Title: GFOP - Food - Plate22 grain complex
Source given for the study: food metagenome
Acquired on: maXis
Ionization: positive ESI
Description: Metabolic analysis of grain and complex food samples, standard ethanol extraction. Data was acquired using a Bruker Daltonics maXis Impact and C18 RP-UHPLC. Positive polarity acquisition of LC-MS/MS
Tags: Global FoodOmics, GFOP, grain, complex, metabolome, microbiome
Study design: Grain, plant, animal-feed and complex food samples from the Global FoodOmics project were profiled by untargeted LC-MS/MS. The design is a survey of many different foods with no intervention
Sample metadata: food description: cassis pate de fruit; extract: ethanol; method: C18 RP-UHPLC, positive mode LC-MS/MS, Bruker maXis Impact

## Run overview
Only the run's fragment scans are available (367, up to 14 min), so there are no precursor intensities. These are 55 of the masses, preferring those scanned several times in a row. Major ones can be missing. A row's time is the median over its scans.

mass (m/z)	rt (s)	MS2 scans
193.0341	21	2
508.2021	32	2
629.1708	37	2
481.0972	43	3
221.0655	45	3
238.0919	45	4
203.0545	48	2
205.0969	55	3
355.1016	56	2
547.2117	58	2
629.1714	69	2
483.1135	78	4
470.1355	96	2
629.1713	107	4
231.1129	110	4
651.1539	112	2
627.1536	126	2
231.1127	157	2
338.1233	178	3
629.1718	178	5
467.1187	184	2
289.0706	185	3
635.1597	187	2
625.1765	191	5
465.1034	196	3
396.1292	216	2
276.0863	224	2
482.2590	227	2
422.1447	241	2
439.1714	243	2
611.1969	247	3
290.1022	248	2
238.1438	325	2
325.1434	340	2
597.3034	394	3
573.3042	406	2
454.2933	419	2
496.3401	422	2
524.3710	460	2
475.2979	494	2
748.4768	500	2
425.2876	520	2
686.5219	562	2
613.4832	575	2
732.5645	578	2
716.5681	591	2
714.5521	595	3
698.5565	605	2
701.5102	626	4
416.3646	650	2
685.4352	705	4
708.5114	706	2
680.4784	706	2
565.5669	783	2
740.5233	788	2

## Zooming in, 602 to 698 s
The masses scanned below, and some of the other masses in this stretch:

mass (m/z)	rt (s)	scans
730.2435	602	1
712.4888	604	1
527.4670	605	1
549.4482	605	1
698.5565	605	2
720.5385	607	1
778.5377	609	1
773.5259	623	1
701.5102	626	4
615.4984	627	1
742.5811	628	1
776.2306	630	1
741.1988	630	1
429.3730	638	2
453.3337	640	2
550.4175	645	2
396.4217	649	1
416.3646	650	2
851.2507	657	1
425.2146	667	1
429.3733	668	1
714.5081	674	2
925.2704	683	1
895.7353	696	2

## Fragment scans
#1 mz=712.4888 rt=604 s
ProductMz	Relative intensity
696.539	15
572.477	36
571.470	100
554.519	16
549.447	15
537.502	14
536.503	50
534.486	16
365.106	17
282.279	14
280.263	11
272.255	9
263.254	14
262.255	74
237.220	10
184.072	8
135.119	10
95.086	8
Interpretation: Ion formula C39H71NO8P+; adduct and structure open. (p = 0.98). Likely class: Glycerophospholipids.
Peak formulas, by exact mass: 571.470: C37H63O4+; 537.502: C38H65O+; 536.503: C34H66NO3+; 534.486: C34H64NO3+; 282.279: C18H36NO+; 280.263: C18H34NO+; 237.220: C16H29O+; 184.072: C5H15NO4P+; 95.086: C7H11+

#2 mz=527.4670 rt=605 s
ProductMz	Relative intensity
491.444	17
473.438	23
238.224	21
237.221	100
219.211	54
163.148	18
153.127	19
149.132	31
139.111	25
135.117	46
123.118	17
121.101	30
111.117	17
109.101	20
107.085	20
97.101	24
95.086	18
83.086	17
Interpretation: C32H63O5+; most likely C32H62O5 as [M+H]+. No structure assigned. (p = 0.94).
Ranked candidates for C32H62O5 [M+H]+: 16-(16-hydroxyhexadecanoyloxy)hexadecanoic acid, O=C(O)CCCCCCCCCCCCCCCOC(=O)CCCCCCCCCCCCCCCO (44%); something else (56%)
Peak formulas, by exact mass: 491.444: C32H59O3+ (2 H2O lost); 237.221: C16H29O+; 219.211: C16H27+; 163.148: C12H19+; 153.127: C10H17O+; 149.132: C11H17+; 139.111: C9H15O+; 135.117: C10H15+; 123.118: C9H15+; 121.101: C9H13+; 111.117: C8H15+; 109.101: C8H13+; 107.085: C8H11+; 97.101: C7H13+; 95.086: C7H11+; 83.086: C6H11+

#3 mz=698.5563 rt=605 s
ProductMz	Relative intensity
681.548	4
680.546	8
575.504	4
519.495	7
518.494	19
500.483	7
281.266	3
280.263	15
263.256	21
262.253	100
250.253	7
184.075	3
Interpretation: C40H76NO8+; most likely C40H75NO8 as [M+H]+. No structure assigned. (p = 0.99). Likely class: Sphingolipids.
Peak formulas, by exact mass: 680.546: C40H74NO7+ (H2O lost); 518.494: C34H64NO2+; 500.483: C34H62NO+; 280.263: C18H34NO+; 262.253: C18H32N+; 250.253: C17H32N+

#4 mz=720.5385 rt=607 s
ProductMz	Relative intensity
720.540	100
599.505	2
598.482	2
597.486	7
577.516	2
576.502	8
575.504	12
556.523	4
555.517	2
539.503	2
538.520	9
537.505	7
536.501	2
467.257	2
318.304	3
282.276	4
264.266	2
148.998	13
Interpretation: Elutes with scan 3, and together they fit one molecule, C40H75NO8, as [M+H]+ there and [M+Na]+ here. So this ion is probably C40H75NNaO8+.
Peak formulas, by exact mass: 720.540: precursor; 599.505: C39H67O4+; 575.504: C37H67O4+; 556.523: C38H68O2+•; 539.503: C34H67O4+; 538.520: C34H68NO3+; 537.505: C38H65O+; 264.266: C16H35NNa+

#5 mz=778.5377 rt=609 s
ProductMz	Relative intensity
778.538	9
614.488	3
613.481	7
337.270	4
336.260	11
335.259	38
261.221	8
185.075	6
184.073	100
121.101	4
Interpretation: PC 36:6, C44H76NO8P, [M+H]+; phosphatidylcholine by its class-specific fragments.
Peak formulas, by exact mass: 778.538: precursor; 335.259: C21H35O3+; 261.221: C18H29O+; 184.073: C5H15NO4P+

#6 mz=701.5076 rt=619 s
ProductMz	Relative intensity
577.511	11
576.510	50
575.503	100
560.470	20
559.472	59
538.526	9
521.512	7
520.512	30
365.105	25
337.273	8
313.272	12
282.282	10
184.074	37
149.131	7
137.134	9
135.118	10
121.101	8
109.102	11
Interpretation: Fragments with one fitting formula: 121.101 C9H13+, 109.102 C8H13+.

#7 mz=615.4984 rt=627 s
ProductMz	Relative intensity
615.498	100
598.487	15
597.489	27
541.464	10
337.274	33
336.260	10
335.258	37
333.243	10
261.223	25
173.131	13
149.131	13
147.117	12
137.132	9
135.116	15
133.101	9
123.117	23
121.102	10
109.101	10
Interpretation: Best ion formula, uncertain: C39H67O5+.
Peak formulas, by exact mass: 615.498: precursor; 597.489: C39H65O4+ (H2O lost); 541.464: C36H61O3+ (C3H6O2 lost); 337.274: C21H37O3+; 335.258: C21H35O3+; 333.243: C21H33O3+; 147.117: C11H15+; 137.132: C10H17+; 135.116: C10H15+; 133.101: C10H13+; 123.117: C9H15+; 121.102: C9H13+; 109.101: C8H13+

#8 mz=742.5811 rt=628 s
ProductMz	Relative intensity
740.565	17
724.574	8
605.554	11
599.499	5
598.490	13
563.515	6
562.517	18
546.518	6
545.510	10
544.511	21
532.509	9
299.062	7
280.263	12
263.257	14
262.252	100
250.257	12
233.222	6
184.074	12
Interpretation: C42H80NO9+; most likely C42H79NO9 as [M+H]+. No structure assigned. (p = 0.96). Likely class: Sphingolipids.
Peak formulas, by exact mass: 724.574: C42H78NO8+ (H2O lost); 562.517: C36H68NO3+; 545.510: C40H65+; 544.511: C36H66NO2+; 532.509: C35H66NO2+; 280.263: C18H34NO+; 262.252: C18H32N+

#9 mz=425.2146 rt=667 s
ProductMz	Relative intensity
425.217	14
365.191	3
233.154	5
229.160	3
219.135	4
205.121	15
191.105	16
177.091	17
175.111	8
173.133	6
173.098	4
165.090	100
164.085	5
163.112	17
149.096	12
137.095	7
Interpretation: Fragments with one fitting formula: 173.133 C13H17+, 163.112 C11H15O+.

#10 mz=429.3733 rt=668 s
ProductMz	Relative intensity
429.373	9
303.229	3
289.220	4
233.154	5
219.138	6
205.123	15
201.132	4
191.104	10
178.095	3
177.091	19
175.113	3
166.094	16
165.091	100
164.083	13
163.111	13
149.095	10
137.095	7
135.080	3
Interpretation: Ion formula C29H49O2+; adduct and structure open. (p = 0.98). Likely class: Prenol lipids.
Ranked candidates for C29H48O2 [M+H]+: Cc1c(C)c2c(c(C)c1O)CCC(C)(C=CCC(C)CCCC(C)CCCC(C)C)O2 (26%); something else (74%)
Peak formulas, by exact mass: 429.373: precursor; 233.154: C15H21O2+; 219.138: C14H19O2+; 205.123: C13H17O2+; 177.091: C11H13O2+; 165.091: C10H13O2+; 164.083: C10H12O2+•; 163.111: C11H15O+

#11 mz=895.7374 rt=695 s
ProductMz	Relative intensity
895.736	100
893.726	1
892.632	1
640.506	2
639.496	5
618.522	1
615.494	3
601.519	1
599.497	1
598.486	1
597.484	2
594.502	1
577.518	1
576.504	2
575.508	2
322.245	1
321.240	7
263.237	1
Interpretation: Best ion formula, uncertain: C55H100NaO7+.
Peak formulas, by exact mass: 895.736: precursor; 640.506: C39H69NaO5+•; 639.496: C39H68NaO5+; 615.494: C37H68NaO5+; 597.484: C37H66NaO4+; 321.240: C18H34NaO3+; 263.237: C18H31O+

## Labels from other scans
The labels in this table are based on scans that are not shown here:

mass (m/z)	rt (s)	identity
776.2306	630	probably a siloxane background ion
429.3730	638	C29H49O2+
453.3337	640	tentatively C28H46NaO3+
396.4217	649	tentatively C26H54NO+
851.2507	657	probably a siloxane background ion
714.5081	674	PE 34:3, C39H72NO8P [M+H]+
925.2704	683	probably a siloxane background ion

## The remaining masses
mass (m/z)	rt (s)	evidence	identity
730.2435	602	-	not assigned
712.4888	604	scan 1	C39H71NO8P+
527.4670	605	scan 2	probably C32H62O5 [M+H]+
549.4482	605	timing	probably [M+Na]+ of the molecule that gives 527.4670 (C32H62O5)
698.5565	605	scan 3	probably C40H75NO8 [M+H]+
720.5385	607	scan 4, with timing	probably [M+Na]+ of the molecule that gives 698.5565 (C40H75NO8)
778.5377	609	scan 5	PC 36:6, C44H76NO8P [M+H]+
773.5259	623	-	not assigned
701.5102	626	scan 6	not assigned
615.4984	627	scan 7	tentatively C39H67O5+
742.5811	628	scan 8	probably C42H79NO9 [M+H]+
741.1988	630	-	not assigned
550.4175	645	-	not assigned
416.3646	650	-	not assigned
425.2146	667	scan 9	not assigned
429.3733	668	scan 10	C29H49O2+
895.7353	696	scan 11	tentatively C55H100NaO7+

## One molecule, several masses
- At 605 s, 2 masses probably come from one molecule, C32H62O5: 527.4670 [M+H]+ and 549.4482 [M+Na]+.
- At 605 s, 2 masses probably come from one molecule, C40H75NO8: 698.5565 [M+H]+ and 720.5385 [M+Na]+.